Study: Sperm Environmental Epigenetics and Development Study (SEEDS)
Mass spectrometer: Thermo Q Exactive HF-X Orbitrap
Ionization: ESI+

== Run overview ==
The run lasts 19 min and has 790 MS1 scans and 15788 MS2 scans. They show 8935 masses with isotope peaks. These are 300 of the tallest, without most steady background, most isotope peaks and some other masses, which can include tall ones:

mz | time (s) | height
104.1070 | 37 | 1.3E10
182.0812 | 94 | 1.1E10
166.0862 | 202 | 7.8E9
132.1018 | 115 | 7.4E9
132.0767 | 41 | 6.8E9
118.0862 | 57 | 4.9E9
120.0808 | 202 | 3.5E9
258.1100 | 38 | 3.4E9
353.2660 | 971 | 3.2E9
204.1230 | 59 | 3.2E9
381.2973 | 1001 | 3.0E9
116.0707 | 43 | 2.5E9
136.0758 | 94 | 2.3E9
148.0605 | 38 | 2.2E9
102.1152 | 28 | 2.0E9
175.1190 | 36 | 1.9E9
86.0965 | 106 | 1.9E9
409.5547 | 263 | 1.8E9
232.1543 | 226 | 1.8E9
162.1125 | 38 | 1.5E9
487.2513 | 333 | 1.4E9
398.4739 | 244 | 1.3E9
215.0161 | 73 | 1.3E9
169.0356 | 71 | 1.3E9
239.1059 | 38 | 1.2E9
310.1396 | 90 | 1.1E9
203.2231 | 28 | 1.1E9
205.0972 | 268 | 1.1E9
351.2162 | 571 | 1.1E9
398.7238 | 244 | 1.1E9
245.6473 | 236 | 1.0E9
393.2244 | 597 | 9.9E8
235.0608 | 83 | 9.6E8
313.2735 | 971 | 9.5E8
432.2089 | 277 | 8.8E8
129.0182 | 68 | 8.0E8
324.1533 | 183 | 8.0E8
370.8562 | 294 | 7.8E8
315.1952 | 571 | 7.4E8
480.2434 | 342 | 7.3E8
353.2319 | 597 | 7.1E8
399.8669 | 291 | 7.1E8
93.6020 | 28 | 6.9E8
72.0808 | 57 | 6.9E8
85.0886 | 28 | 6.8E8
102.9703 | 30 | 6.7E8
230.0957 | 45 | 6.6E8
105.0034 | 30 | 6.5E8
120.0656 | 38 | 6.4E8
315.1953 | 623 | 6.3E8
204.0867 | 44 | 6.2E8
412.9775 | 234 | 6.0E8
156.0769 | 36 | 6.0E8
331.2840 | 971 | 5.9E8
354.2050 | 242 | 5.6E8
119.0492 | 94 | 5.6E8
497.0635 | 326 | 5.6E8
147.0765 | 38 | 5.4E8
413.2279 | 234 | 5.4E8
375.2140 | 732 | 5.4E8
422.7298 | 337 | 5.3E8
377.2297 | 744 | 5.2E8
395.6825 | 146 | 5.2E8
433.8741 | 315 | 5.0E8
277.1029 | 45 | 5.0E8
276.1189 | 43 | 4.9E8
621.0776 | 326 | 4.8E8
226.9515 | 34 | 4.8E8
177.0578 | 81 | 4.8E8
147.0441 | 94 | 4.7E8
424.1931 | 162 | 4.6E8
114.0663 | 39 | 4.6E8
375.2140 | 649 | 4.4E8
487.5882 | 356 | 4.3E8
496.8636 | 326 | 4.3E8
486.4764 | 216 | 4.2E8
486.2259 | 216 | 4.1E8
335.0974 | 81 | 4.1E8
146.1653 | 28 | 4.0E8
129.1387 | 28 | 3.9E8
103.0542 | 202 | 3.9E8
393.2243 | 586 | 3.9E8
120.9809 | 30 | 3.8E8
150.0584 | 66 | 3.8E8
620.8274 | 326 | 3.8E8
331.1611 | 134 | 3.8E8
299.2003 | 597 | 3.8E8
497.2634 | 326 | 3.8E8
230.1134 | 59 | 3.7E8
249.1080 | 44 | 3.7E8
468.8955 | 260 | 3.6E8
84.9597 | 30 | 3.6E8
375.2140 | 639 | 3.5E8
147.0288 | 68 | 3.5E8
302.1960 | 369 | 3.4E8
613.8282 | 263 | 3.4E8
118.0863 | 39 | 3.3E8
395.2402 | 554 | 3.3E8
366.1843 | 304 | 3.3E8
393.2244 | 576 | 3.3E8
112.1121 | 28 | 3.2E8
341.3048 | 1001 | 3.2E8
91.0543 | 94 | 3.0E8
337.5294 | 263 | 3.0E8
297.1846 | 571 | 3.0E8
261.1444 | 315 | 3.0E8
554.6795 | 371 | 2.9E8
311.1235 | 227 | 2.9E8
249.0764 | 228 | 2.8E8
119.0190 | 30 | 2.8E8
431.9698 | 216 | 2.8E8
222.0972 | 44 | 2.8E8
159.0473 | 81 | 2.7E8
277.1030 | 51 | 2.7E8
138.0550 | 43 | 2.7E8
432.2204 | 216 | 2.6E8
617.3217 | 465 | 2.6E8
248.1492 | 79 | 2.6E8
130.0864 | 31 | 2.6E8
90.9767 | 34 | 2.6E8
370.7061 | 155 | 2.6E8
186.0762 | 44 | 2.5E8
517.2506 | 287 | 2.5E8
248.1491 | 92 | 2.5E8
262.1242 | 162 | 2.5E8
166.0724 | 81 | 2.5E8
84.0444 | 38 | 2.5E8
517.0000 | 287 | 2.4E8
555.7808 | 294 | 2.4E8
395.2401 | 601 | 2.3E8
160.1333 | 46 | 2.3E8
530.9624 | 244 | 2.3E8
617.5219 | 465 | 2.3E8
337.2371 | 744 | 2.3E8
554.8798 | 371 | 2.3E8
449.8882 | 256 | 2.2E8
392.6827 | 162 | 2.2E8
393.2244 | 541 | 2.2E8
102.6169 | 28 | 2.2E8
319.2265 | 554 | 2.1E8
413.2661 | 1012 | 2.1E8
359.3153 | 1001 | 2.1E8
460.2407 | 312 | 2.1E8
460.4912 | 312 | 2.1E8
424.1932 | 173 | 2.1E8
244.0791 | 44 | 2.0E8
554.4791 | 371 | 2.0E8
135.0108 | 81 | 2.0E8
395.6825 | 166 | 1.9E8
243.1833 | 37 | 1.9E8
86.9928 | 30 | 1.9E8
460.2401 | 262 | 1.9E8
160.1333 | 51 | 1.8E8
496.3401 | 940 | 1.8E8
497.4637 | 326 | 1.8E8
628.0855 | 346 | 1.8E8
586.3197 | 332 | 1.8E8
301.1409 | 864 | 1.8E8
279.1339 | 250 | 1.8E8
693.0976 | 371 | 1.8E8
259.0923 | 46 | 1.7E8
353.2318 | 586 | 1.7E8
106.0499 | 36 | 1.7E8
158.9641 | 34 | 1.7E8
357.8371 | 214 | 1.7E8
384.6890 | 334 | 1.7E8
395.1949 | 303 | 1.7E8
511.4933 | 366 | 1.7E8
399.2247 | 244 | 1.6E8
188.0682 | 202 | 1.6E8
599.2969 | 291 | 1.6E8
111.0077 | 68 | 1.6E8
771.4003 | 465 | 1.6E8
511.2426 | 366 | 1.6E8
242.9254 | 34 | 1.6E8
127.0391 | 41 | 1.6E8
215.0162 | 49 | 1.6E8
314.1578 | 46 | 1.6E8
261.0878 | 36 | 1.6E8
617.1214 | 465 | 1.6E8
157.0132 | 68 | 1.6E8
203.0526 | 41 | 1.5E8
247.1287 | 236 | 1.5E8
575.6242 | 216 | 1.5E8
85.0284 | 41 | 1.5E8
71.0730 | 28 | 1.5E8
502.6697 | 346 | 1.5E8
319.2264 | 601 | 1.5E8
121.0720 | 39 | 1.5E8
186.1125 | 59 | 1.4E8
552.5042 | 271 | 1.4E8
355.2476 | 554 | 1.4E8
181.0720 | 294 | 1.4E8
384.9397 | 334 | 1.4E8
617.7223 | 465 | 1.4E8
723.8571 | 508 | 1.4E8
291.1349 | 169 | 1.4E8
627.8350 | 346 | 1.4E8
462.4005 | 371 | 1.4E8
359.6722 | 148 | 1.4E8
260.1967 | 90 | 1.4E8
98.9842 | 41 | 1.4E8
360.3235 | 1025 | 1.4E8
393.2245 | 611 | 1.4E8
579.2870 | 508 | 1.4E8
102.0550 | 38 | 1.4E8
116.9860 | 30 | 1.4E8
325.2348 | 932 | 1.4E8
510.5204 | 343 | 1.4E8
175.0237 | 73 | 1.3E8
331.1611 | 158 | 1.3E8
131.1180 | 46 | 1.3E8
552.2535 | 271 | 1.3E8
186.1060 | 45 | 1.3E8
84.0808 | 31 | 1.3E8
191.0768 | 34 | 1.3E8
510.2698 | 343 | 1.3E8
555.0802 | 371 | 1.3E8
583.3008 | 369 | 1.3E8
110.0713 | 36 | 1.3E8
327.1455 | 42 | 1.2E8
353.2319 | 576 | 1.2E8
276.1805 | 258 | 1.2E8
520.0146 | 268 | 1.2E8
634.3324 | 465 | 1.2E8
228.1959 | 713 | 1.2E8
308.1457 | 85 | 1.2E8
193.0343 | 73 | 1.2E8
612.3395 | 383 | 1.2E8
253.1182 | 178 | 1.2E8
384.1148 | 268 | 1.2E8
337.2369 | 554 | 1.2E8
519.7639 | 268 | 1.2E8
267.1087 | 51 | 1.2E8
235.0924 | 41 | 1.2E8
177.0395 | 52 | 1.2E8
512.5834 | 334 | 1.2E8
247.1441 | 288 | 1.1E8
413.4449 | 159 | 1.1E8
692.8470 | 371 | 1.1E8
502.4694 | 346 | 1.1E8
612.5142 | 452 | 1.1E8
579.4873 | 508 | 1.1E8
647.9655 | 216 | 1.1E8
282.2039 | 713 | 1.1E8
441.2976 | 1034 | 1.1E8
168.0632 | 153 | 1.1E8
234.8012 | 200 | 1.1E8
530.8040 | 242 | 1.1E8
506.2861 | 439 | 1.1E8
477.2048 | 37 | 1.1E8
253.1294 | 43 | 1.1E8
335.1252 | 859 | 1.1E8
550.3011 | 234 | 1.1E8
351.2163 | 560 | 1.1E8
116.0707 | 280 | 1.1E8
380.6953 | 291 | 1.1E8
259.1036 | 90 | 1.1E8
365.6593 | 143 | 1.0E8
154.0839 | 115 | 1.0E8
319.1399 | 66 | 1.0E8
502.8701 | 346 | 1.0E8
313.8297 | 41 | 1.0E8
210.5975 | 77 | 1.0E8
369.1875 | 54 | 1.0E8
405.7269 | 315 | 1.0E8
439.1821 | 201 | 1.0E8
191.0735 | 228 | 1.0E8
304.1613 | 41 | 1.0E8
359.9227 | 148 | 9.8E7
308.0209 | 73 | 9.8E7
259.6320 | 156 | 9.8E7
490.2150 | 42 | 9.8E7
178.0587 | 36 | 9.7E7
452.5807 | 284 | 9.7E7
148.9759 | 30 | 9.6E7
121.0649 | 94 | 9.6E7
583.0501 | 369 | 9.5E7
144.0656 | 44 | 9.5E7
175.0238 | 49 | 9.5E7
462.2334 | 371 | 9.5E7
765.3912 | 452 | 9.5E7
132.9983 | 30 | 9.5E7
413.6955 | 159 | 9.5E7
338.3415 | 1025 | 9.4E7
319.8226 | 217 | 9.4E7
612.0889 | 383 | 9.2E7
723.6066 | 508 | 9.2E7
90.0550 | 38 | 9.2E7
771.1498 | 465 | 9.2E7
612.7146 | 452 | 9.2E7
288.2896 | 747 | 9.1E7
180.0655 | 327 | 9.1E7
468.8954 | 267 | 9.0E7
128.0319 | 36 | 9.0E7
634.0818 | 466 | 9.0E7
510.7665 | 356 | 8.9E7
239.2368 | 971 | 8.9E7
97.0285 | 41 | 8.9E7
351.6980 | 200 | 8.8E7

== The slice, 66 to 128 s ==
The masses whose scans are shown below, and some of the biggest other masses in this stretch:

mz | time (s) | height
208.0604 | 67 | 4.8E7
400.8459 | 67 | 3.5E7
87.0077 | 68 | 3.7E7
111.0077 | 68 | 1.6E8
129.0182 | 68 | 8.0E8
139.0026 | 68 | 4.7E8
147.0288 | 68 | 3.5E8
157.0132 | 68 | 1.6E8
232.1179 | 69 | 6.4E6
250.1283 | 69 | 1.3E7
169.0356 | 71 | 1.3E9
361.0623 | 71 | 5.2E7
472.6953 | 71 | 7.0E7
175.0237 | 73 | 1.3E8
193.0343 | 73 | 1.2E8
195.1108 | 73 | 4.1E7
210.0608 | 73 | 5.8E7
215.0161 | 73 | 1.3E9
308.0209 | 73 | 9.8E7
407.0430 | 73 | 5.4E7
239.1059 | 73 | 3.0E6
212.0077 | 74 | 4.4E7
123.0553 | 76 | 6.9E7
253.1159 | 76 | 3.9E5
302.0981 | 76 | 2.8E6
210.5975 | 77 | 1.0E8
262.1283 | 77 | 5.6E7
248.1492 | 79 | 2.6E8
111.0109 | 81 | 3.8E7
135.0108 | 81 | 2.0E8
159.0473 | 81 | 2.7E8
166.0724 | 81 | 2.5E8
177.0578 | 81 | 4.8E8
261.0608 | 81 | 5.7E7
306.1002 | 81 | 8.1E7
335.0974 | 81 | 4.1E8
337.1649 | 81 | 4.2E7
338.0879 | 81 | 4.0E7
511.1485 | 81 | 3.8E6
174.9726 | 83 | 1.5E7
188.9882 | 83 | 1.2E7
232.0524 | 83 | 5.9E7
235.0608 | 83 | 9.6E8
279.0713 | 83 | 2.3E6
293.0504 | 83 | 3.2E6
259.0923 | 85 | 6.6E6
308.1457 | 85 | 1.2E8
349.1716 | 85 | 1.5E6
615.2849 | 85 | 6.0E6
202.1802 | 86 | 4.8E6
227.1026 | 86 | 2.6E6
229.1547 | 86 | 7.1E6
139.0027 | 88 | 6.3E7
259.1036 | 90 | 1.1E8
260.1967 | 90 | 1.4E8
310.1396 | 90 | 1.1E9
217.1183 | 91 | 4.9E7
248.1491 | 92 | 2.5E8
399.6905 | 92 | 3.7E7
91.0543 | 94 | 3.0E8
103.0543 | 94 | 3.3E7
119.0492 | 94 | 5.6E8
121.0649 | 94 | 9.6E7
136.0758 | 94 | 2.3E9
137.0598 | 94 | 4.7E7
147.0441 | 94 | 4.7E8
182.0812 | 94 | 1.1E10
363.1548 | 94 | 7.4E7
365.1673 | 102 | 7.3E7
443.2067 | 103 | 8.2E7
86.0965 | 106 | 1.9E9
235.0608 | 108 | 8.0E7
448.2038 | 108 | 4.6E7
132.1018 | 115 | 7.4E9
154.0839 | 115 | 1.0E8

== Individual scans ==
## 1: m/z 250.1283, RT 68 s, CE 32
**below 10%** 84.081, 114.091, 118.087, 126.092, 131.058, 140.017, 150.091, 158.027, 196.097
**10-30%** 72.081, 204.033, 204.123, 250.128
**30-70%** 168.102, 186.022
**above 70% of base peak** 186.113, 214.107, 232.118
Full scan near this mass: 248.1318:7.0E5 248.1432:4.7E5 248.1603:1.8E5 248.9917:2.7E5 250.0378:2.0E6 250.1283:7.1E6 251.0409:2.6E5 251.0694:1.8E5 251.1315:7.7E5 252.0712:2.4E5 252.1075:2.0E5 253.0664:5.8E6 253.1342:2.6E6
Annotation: C10H20NO6+; most likely C10H19NO6 as [M+H]+. No structure assigned. Confidence 0.96. Likely class: Carboxylic acids and derivatives.
Fragment ions:
72.081: C4H10N+ loss of C6H10O6
84.081: C5H10N+ loss of C5H10O6
114.091: C6H12NO+ loss of C4H8O5
118.087: C5H12NO2+ loss of C5H8O4
126.092: C7H12NO+ loss of C3H8O5
150.091: C9H12NO+
168.102: C9H14NO2+
186.113: C9H16NO3+ loss of CH2O2 + H2O
196.097: C10H14NO3+ loss of 3 H2O
204.123: C9H18NO4+ loss of CH2O2
214.107: C10H16NO4+ loss of 2 H2O
232.118: C10H18NO5+ loss of H2O
250.128: C10H20NO6+ (precursor)
Chance of each structure for C10H19NO6 [M+H]+:
0.14 CC(C)C(NCC1(O)OCC(O)C1O)C(=O)O (in silico)
0.13 CC(C)C(NCC(=O)C(O)C(O)CO)C(=O)O
0.04 O=C(O)CCCCNCC1(O)OCC(O)C1O
0.69 other

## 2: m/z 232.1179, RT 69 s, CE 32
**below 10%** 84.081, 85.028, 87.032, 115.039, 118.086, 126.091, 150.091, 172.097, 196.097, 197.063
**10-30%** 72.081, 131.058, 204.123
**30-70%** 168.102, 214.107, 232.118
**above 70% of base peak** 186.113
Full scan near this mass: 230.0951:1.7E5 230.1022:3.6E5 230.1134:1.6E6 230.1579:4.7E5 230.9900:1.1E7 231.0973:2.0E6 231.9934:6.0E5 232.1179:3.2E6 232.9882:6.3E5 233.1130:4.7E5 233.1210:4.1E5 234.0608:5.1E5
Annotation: Elutes with scan 1, and the two masses fit one molecule, C10H19NO6, as [M+H]+ there and [M+H-H2O]+ here. That would make the ion C10H18NO5+.
Fragment ions:
72.081: C4H10N+ loss of C6H8O5
84.081: C5H10N+ loss of C5H8O5
126.091: C7H12NO+ loss of C3H6O4
150.091: C9H12NO+
168.102: C9H14NO2+ loss of CH2O2 + H2O
186.113: C9H16NO3+ loss of CH2O2
196.097: C10H14NO3+ loss of 2 H2O
204.123: C9H18NO4+ loss of CO
214.107: C10H16NO4+ loss of H2O
232.118: C10H18NO5+ (precursor)

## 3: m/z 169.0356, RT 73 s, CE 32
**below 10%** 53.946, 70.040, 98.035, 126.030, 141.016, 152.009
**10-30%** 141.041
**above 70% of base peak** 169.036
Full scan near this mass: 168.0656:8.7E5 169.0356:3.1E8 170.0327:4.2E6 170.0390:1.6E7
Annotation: Neutral formula C5H4N4O3 ([M+H]+); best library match Uric acid, SMILES O=c1[nH]c(=O)c2[nH]c(=O)[nH]c2[nH]1. Class: Organoheterocyclic compounds / Imidazopyrimidines.
Fragment ions:
98.035: C3H4N3O+ loss of C2HNO2
126.030: C4H4N3O2+ loss of HNCO
141.041: C4H5N4O2+ loss of CO
169.036: C5H5N4O3+ (precursor)

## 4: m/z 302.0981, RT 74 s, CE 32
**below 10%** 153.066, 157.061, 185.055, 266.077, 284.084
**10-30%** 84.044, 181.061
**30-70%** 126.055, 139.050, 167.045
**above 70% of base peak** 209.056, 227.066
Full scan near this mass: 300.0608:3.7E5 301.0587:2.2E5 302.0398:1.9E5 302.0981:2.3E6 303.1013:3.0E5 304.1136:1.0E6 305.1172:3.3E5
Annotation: Ion formula C11H16N3O7+; adduct and structure open. Confidence 0.99.
Fragment ions:
84.044: C4H6NO+
126.055: C6H8NO2+ loss of C5H8N2O5
139.050: C6H7N2O2+ loss of C5H9NO5
157.061: C6H9N2O3+ loss of C5H7NO4
167.045: C7H7N2O3+ loss of C4H9NO4
181.061: C8H9N2O3+ loss of C3H7NO4
185.055: C7H9N2O4+ loss of C4H7NO3
209.056: C9H9N2O4+ loss of C2H7NO3
227.066: C9H11N2O5+ loss of C2H5NO2
266.077: C11H12N3O5+ loss of 2 H2O

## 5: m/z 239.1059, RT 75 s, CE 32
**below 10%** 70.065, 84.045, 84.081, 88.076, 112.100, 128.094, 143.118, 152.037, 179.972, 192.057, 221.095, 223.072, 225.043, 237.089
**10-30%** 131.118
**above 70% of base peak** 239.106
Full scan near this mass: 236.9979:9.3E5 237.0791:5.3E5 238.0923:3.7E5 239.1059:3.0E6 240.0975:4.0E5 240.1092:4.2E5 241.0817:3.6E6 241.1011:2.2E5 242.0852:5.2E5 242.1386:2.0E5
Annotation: Neutral formula C8H18N2O4S ([M+H]+); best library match 4-(2-Hydroxyethyl)-1-piperazineethanesulfonic acid, SMILES O=S(=O)([O-])CCN1CC[NH+](CCO)CC1.
Fragment ions:
70.065: C4H8N+ loss of C4H11NO4S
84.081: C5H10N+ loss of C3H9NO4S
88.076: C4H10NO+ loss of C4H9NO3S
131.118: C6H15N2O+ loss of C2H4O3S
143.118: C7H15N2O+ loss of CH4O3S
152.037: C4H10NO3S+ loss of C4H9NO
221.095: C8H17N2O3S+ loss of H2O
239.106: C8H19N2O4S+ (precursor)

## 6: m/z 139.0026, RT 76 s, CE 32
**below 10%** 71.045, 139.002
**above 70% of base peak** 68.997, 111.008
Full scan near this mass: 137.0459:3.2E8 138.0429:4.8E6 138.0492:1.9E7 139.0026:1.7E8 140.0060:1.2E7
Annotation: Ion formula C6H3O4+; adduct and structure open. May be an in-source fragment. Confidence 0.96.
Fragment ions:
68.997: C3HO2+ loss of C3H2O2
111.008: C5H3O3+ loss of CO
139.002: C6H3O4+ (precursor)

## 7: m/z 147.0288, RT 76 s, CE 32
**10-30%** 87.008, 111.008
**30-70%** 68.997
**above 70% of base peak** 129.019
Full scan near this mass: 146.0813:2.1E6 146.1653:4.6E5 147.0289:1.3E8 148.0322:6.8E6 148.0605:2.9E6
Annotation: Ion formula C5H7O5+; adduct and structure open. May be an in-source fragment. Confidence 1.00.
Fragment ions:
68.997: C3HO2+ loss of C2H6O3
87.008: C3H3O3+ loss of C2H4O2
111.008: C5H3O3+ loss of 2 H2O
129.019: C5H5O4+ loss of H2O

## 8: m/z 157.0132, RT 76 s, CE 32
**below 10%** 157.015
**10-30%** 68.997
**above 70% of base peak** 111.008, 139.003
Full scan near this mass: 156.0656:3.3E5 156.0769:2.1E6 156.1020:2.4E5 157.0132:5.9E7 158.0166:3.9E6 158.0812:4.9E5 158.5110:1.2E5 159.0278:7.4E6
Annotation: Ion formula C6H5O5+; adduct and structure open. May be an in-source fragment. Confidence 1.00.
Fragment ions:
68.997: C3HO2+ loss of C3H4O3
111.008: C5H3O3+ loss of CH2O2

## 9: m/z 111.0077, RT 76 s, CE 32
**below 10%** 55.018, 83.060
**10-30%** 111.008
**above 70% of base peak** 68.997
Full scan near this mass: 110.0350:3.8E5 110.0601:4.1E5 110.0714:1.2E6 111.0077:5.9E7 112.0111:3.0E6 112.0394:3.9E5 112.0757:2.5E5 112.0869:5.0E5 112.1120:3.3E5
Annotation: Comes out with scan 6, which has this ion among its fragments, so it may be a piece formed before the scan. Going by this scan only: Ion formula C5H3O3+; adduct and structure open. Confidence 0.96.
Fragment ions:
55.018: C3H3O+ loss of C2O2
68.997: C3HO2+ loss of C2H2O
111.008: C5H3O3+ (precursor)

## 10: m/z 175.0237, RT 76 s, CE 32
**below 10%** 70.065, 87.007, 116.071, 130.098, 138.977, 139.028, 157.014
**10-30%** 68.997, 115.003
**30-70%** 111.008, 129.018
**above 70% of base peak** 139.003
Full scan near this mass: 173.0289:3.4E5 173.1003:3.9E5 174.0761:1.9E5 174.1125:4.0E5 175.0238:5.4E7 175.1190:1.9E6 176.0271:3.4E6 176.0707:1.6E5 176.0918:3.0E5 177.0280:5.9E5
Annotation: Ion formula C6H7O6+; adduct and structure open. May be an in-source fragment. Confidence 1.00.
Fragment ions:
68.997: C3HO2+ loss of C3H6O4
87.007: C3H3O3+ loss of C3H4O3
111.008: C5H3O3+ loss of CH2O2 + H2O
115.003: C4H3O4+ loss of C2H4O2
129.018: C5H5O4+ loss of CH2O2
157.014: C6H5O5+ loss of H2O

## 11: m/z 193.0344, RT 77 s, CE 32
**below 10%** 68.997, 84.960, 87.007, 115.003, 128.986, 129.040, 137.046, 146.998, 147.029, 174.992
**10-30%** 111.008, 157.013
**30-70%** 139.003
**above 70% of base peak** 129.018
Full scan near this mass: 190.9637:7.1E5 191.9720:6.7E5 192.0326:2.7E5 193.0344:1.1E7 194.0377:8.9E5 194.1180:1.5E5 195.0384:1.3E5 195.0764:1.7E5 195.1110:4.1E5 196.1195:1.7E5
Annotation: Putatively Citric acid (C6H8O7, [M+H]+): O=C(O)CC(O)(CC(=O)O)C(=O)O.
Fragment ions:
68.997: C3HO2+ loss of C3H8O5
87.007: C3H3O3+ loss of C3H6O4
111.008: C5H3O3+
115.003: C4H3O4+ loss of C2H6O3
129.018: C5H5O4+ loss of CH2O2 + H2O
147.029: C5H7O5+ loss of CH2O2
157.013: C6H5O5+ loss of 2 H2O

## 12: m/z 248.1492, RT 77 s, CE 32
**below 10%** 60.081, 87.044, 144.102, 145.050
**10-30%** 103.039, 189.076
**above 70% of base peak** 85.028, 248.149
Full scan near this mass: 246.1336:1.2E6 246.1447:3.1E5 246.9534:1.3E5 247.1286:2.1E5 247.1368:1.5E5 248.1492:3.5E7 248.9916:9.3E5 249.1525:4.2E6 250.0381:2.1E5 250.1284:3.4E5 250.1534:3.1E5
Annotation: [M+H]+ of CAR 4:0;O, C11H21NO5; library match, given at the level the spectrum supports.
Fragment ions:
60.081: C3H10N+ loss of C8H12O5
85.028: C4H5O2+ loss of C7H17NO3
103.039: C4H7O3+ loss of C7H15NO2
144.102: C7H14NO2+ loss of C4H8O3
189.076: C8H13O5+ loss of C3H9N
248.149: C11H22NO5+ (precursor)

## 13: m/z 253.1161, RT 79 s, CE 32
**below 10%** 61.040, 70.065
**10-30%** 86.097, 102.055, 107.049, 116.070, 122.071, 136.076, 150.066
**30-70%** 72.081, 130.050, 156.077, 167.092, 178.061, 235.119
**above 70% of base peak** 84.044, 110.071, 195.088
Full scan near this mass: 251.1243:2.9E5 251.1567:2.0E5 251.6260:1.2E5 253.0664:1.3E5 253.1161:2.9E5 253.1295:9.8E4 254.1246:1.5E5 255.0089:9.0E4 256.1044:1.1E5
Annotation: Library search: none. No formula scored well. By mass alone: 130.050 C5H8NO3+, 122.071 C6H8N3+, 116.070 C5H10NO2+, 110.071 C5H8N3+, 102.055 C4H8NO2+, 86.097 C5H12N+, 84.044 C4H6NO+, 72.081 C4H10N+, 70.065 C4H8N+. Possible markers: 110.071 (histidine immonium), 84.044 (glutamate or glutamine fragment).

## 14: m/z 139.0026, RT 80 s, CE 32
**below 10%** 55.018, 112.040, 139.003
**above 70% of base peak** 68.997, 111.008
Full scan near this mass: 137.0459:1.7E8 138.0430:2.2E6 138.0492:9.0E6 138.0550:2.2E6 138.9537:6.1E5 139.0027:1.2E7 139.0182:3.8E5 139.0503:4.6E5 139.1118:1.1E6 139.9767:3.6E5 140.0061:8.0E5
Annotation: Ion formula C6H3O4+; adduct and structure open. Confidence 1.00.
Fragment ions:
68.997: C3HO2+ loss of C3H2O2
111.008: C5H3O3+ loss of CO
139.003: C6H3O4+ (precursor)
Chance of each structure for C6H4O5 [M+H-H2O]+:
0.05 2-hydroxy-6-oxopyran-4-carboxylic acid, O=C(O)c1cc(O)oc(=O)c1
0.05 4-hydroxy-6-oxopyran-3-carboxylic acid, O=C(O)c1coc(=O)cc1O
0.04 4-hydroxy-6-oxopyran-2-carboxylic acid, O=C(O)c1cc(O)cc(=O)o1
0.86 other

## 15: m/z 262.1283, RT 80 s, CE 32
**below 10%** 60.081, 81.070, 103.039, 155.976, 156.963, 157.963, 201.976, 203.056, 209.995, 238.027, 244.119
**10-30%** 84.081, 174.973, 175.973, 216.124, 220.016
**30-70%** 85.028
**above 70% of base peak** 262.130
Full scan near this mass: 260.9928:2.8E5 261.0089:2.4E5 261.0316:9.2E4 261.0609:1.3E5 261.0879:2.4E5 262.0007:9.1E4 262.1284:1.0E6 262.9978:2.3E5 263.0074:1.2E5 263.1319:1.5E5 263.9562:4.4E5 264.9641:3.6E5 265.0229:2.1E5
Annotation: Lipid: CAR 4:1;O2 (C11H19NO6, [M+H]+). The places of the oxygens and of any double bond are not determined.
Fragment ions:
60.081: C3H10N+
81.070: C6H9+ loss of C5H11NO6
84.081: C5H10N+ loss of C6H10O6
85.028: C4H5O2+ loss of C7H15NO4
103.039: C4H7O3+ loss of C7H13NO3
216.124: C10H18NO4+ loss of CH2O2
244.119: C11H18NO5+ loss of H2O
262.130: C11H20NO6+ (precursor)

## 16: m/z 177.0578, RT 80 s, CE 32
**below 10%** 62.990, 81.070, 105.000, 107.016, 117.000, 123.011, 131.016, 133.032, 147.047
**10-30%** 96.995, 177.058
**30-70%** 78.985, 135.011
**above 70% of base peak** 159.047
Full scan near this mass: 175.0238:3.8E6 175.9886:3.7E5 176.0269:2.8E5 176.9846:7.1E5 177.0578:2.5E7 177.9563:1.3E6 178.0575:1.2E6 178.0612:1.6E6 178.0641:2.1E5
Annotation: Ion formula probably C7H13O3S+. Confidence 0.83.
Fragment ions:
78.985: CH3O2S+ loss of C6H10O
96.995: CH5O3S+ loss of C6H8
117.000: C4H5O2S+ loss of C3H8O
131.016: C5H7O2S+ loss of C2H6O
133.032: C5H9O2S+ loss of C2H4O
135.011: C4H7O3S+ loss of C3H6
159.047: C7H11O2S+ loss of H2O
177.058: C7H13O3S+ (precursor)

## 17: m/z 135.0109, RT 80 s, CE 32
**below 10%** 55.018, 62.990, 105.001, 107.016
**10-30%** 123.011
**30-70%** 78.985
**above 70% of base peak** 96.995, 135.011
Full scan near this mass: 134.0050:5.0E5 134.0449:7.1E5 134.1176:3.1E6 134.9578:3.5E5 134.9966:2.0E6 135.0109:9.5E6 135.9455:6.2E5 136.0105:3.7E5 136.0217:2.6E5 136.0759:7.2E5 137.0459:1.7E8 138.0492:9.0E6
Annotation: Elutes with scan 16, whose fragments include this mass, so it may be a piece formed before the scan. Without that clue: Ion formula probably C4H7O3S+. Confidence 0.57.
Fragment ions:
78.985: CH3O2S+ loss of C3H4O
96.995: CH5O3S+ loss of C3H2
105.001: C3H5O2S+ loss of CH2O
107.016: C3H7O2S+ loss of CO
135.011: C4H7O3S+ (precursor)

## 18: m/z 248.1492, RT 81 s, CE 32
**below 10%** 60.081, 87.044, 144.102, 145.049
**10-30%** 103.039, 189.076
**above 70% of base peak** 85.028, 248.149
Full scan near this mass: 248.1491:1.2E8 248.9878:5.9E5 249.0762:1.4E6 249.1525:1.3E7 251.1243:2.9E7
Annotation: [M+H]+ of CAR 4:0;O, C11H21NO5; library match, given at the level the spectrum supports. Class: acylcarnitine.
Fragment ions:
60.081: C3H10N+ loss of C8H12O5
85.028: C4H5O2+ loss of C7H17NO3
103.039: C4H7O3+ loss of C7H15NO2
144.102: C7H14NO2+ loss of C4H8O3
189.076: C8H13O5+ loss of C3H9N
248.149: C11H22NO5+ (precursor)

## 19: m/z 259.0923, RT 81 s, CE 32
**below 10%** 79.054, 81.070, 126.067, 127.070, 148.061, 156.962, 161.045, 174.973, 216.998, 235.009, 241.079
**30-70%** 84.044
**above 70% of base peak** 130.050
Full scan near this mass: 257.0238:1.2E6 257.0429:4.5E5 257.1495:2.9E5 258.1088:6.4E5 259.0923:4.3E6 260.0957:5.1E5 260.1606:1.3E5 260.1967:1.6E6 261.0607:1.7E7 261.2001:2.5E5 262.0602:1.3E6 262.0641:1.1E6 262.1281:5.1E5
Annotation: Ion formula C10H15N2O6+; adduct and structure open. Confidence 1.00. Likely class: Carboxylic acids and derivatives.
Fragment ions:
84.044: C4H6NO+ loss of C6H9NO5
130.050: C5H8NO3+ loss of C5H7NO3

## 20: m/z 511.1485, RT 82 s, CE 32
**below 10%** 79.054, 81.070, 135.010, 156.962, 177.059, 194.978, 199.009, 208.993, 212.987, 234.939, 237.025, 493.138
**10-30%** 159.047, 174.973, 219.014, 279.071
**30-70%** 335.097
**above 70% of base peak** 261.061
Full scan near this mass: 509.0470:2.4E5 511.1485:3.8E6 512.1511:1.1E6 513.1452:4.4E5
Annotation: Formula only (level 4): ion C20H31O13S+; adduct uncertain.
Fragment ions:
81.070: C6H9+
159.047: C7H11O2S+
177.059: C7H13O3S+
208.993: C5H5O9+
219.014: C7H7O8+
237.025: C7H9O9+
261.061: C10H13O8+
279.071: C10H15O9+
335.097: C13H19O10+ loss of C7H12O3S
493.138: C20H29O12S+ loss of H2O

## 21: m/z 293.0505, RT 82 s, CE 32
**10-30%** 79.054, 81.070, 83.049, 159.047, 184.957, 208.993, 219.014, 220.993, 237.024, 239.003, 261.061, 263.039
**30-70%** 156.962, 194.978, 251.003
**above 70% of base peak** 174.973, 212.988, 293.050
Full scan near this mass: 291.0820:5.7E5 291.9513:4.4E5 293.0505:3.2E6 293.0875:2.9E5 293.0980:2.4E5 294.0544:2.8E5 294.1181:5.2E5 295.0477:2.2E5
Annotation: Ion formula probably C10H13O10+. This ion alone may not settle the call. Confidence 0.75.
Fragment ions:
79.054: C6H7+
81.070: C6H9+
83.049: C5H7O+
208.993: C5H5O9+ loss of C5H8O
219.014: C7H7O8+ loss of C3H6O2
220.993: C6H5O9+ loss of C4H8O
237.024: C7H9O9+ loss of C3H4O
239.003: C6H7O10+ loss of C4H6
251.003: C7H7O10+ loss of C3H6
263.039: C9H11O9+ loss of CH2O
293.050: C10H13O10+ (precursor)

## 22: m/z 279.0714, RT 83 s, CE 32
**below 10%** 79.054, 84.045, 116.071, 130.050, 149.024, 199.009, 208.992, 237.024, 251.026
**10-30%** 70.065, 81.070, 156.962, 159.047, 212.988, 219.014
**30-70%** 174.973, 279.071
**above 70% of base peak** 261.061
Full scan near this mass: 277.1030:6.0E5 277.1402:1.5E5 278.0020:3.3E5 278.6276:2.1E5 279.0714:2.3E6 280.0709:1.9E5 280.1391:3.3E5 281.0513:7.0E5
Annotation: Elutes with scan 20, whose fragments include this mass, so it may be a piece broken off in the ion source. Going by this scan only: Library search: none. No formula scored well. Mass differences fit H2O to 261.061. By mass alone: 130.050 C5H8NO3+, 116.071 C5H10NO2+, 84.045 C4H6NO+, 79.054 C6H7+, 70.065 C4H8N+. Possible markers: 70.065 (proline immonium).

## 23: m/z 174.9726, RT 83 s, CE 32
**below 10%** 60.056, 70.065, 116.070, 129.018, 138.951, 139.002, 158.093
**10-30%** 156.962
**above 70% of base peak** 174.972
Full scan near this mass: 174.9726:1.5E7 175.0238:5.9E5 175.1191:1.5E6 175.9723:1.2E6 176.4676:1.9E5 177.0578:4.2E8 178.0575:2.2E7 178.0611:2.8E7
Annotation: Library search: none. Ranked ion formulas (unconfirmed): C5H4ClN2OS+ 0.49. Mass differences fit H2O to 156.962.

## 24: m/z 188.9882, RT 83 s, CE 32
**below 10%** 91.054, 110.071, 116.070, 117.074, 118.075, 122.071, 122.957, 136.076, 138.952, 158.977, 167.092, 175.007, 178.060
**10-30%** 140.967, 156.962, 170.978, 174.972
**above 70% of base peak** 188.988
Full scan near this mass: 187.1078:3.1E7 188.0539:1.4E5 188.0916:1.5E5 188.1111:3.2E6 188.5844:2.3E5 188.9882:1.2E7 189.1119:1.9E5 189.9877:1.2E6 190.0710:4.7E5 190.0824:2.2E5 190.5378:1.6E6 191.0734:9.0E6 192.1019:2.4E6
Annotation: Likely inorganic or metal-containing ion. Confidence 0.65.

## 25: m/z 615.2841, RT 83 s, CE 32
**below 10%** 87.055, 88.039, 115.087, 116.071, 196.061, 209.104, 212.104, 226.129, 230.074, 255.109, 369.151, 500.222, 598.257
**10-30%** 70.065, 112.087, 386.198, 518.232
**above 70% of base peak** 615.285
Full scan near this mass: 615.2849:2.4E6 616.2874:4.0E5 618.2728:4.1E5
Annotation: C23H39N10O10+; most likely C23H38N10O10 as [M+H]+. No structure assigned. Confidence 1.00. Likely class: Polypeptides.
Fragment ions:
70.065: C4H8N+
87.055: C3H7N2O+
88.039: C3H6NO2+
112.087: C5H10N3+
115.087: C5H11N2O+
116.071: C5H10NO2+
196.061: C9H10NO4+
209.104: C9H13N4O2+
212.104: C9H14N3O3+
518.232: C18H32N9O9+ loss of C5H7NO
598.257: C23H36N9O10+ loss of NH3
615.285: C23H39N10O10+ (precursor)
Chance of each structure for C23H38N10O10 [M+H]+:
0.14 NCC(=O)NC(CCCN=C(N)N)C(=O)NCC(=O)NC(CC(=O)O)C(=O)NC(CC(N)=O)C(=O)N1CCCC1C(=O)O
0.13 N=C(N)NCCCC(NC(=O)C(N)CC(N)=O)C(=O)NC(CC(=O)O)C(=O)NC(CC(N)=O)C(=O)N1CCCC1C(=O)O (in silico)
0.73 other

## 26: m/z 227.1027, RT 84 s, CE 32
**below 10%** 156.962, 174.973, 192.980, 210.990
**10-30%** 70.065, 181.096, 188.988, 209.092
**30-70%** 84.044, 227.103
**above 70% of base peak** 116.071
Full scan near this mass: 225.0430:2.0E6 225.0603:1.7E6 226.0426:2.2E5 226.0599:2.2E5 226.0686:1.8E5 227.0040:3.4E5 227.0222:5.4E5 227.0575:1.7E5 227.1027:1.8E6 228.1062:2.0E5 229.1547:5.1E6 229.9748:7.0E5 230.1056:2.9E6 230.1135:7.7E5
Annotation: [M+H]+, C10H14N2O4, O=C1CCC(C(=O)N2CCCC2C(=O)O)N1, PyroGlu-Pro [level 2].
Fragment ions:
70.065: C4H8N+ pyrrolinium (proline/pyrrolidine immonium)
84.044: C4H6NO+ from *C1CCC(=O)N1
116.071: C5H10NO2+ loss of C5H5NO2
181.096: C9H13N2O2+ loss of CH2O2
209.092: C10H13N2O3+ loss of H2O
227.103: C10H15N2O4+ (precursor)

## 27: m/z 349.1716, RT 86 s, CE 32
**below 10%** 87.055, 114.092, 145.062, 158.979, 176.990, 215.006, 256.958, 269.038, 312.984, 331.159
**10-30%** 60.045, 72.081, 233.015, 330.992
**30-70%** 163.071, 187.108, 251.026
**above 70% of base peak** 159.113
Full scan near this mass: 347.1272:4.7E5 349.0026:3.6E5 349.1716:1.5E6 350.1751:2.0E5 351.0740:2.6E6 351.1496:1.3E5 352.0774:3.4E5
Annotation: C13H25N4O7+; most likely C13H24N4O7 as [M+H]+. No structure assigned. Confidence 1.00. Likely class: Polypeptides.
Fragment ions:
60.045: C2H6NO+
72.081: C4H10N+
87.055: C3H7N2O+
114.092: C6H12NO+
159.113: C7H15N2O2+ loss of C6H10N2O5
163.071: C5H11N2O4+ loss of C8H14N2O3
187.108: C8H15N2O3+ loss of C5H10N2O4
Chance of each structure for C13H24N4O7 [M+H]+:
0.20 CC(C)C(NC(=O)C(N)CO)C(=O)NC(CO)C(=O)NCC(=O)O (in silico)
0.80 other

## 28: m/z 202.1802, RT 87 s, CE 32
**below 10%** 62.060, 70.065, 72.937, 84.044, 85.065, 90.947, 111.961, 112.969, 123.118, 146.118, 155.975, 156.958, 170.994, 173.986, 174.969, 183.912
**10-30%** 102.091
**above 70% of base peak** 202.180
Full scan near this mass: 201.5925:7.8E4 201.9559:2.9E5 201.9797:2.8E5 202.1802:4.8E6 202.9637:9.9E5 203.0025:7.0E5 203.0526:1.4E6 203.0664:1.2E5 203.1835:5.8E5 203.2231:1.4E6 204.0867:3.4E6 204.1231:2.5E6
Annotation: Ion formula C11H24NO2+; adduct and structure open. Confidence 0.99.
Fragment ions:
62.060: C2H8NO+ loss of C9H16O
70.065: C4H8N+ loss of C7H16O2
84.044: C4H6NO+
85.065: C5H9O+ loss of C6H15NO
102.091: C5H12NO+ loss of C6H12O
123.118: C9H15+
146.118: C7H16NO2+ loss of C4H8
202.180: C11H24NO2+ (precursor)
Chance of each structure for C11H23NO2 [M+H]+:
0.16 4-Hydroxy-1-(2-hydroxyethyl)-2,2,6,6-tetramethylpiperidine, CC1(C)CC(O)CC(C)(C)N1CCO
0.84 other

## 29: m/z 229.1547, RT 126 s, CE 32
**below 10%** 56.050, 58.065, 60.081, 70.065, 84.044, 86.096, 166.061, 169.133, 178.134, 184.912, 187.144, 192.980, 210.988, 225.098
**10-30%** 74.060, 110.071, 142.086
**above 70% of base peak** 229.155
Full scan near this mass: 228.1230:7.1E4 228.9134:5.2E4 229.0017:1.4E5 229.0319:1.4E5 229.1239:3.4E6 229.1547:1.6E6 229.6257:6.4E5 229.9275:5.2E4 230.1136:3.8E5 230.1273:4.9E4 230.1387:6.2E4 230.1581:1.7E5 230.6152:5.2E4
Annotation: Ion formula probably C11H21N2O3+. This scan alone may not settle the call. Confidence 0.75. The spectrum may be mixed.
Fragment ions:
56.050: C3H6N+ loss of C8H15NO3
58.065: C3H8N+ loss of C8H13NO3
60.081: C3H10N+ loss of C8H11NO3
70.065: C4H8N+ loss of C7H13NO3
74.060: C3H8NO+ loss of C8H13NO2
84.044: C4H6NO+ loss of C7H15NO2
86.096: C5H12N+ loss of C6H9NO3
142.086: C7H12NO2+ loss of C4H9NO
169.133: C9H17N2O+ loss of C2H4O2
187.144: C9H19N2O2+ loss of C2H2O
229.155: C11H21N2O3+ (precursor)

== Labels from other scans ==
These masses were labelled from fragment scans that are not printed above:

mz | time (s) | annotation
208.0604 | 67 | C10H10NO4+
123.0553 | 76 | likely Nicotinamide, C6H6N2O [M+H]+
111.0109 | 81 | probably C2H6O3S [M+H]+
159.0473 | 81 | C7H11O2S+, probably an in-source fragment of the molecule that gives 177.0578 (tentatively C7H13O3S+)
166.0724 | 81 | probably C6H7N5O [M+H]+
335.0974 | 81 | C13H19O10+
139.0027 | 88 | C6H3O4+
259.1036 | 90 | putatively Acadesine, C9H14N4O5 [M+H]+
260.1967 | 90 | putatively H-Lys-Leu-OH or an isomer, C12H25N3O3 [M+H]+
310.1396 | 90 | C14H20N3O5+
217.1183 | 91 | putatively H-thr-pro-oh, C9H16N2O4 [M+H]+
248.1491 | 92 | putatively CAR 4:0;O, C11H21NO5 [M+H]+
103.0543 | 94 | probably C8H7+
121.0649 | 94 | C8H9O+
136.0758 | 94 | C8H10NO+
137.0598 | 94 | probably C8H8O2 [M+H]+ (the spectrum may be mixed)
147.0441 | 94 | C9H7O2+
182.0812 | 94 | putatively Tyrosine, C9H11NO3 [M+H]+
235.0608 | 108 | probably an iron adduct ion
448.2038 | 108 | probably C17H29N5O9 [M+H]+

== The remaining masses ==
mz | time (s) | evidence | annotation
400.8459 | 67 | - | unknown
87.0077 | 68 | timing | probably an in-source fragment of the molecule that gives 147.0288 (C5H6O5)
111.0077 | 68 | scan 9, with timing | probably [M+H-2H2O]+ of the molecule that gives 147.0288 (C5H6O5)
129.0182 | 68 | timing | probably [M+H-H2O]+ of the molecule that gives 147.0288 (C5H6O5)
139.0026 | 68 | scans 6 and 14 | C6H3O4+
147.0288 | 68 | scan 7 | C5H7O5+, which with 129.0182, 111.0077 and 87.0077 fits [M+H]+ of C5H6O5
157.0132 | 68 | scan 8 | C6H5O5+
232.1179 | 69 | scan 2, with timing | probably [M+H-H2O]+ of the molecule that gives 250.1283 (C10H19NO6)
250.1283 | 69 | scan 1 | probably C10H19NO6 [M+H]+
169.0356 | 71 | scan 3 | putatively Uric acid, C5H4N4O3 [M+H]+
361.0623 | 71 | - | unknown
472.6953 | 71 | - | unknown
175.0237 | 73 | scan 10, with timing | probably [M+H-H2O]+ of the molecule that gives 193.0343 (putatively Citric acid)
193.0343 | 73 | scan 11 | putatively Citric acid, C6H8O7 [M+H]+
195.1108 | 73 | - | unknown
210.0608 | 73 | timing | probably [M+NH4]+ of the molecule that gives 193.0343 (putatively Citric acid)
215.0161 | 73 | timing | probably [M+Na]+ of the molecule that gives 193.0343 (putatively Citric acid)
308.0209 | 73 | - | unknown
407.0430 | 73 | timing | probably [2M+Na]+ of the molecule that gives 193.0343 (putatively Citric acid)
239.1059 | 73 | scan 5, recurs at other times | putatively 4-(2-Hydroxyethyl)-1-piperazineethanesulfonic acid, C8H18N2O4S [M+H]+, usually a lab contaminant (perhaps background, or a peak's tail)
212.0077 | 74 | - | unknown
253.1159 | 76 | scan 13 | unknown
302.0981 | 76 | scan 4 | C11H16N3O7+
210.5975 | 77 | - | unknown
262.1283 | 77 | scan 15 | CAR 4:1;O2, C11H19NO6 [M+H]+
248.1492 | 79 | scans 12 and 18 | putatively CAR 4:0;O, C11H21NO5 [M+H]+
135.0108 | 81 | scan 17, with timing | C4H7O3S+, probably an in-source fragment of the molecule that gives 177.0578 (tentatively C7H13O3S+)
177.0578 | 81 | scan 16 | tentatively C7H13O3S+
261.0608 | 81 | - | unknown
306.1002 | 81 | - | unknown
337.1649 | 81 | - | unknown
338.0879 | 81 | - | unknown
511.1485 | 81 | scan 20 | C20H31O13S+
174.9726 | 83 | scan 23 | unknown
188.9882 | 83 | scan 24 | probably an inorganic or metal-containing ion
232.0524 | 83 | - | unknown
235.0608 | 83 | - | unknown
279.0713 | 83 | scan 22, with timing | probably an in-source fragment of the molecule that gives 511.1485 (C20H31O13S+)
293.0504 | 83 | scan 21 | tentatively C10H13O10+
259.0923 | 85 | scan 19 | C10H15N2O6+
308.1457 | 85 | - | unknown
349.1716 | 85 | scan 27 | probably C13H24N4O7 [M+H]+
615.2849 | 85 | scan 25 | probably C23H38N10O10 [M+H]+
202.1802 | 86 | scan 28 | C11H24NO2+
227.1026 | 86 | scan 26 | putatively PyroGlu-Pro, C10H14N2O4 [M+H]+
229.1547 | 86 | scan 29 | tentatively C11H21N2O3+ (the spectrum may be mixed)
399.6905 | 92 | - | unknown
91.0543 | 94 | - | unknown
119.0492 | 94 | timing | probably [M+H-H2O]+ of the molecule that gives 137.0598 (C8H8O2)
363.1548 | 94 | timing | probably [2M+H]+ of the molecule that gives 182.0812 (putatively Tyrosine)
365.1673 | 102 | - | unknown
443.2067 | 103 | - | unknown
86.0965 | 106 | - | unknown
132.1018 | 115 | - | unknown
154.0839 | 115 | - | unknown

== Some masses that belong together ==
- At 68 s, 4 masses probably come from one molecule, C5H6O5: 147.0288 [M+H]+, 129.0182 [M+H-H2O]+, 111.0077 [M+H-2H2O]+ and 87.0077 fragment.
- At 69 s, 2 masses probably come from one molecule, C10H19NO6: 250.1283 [M+H]+ and 232.1179 [M+H-H2O]+.
- At 73 s, 5 masses probably come from one molecule, putatively Citric acid (C6H8O7): 193.0343 [M+H]+, 215.0161 [M+Na]+, 210.0608 [M+NH4]+, 175.0237 [M+H-H2O]+ and 407.0430 [2M+Na]+.
- At 94 s, 2 masses probably come from one molecule, putatively Tyrosine (C9H11NO3): 182.0812 [M+H]+ and 363.1548 [2M+H]+.
- At 94 s, 2 masses probably come from one molecule, C8H8O2: 137.0598 [M+H]+ and 119.0492 [M+H-H2O]+.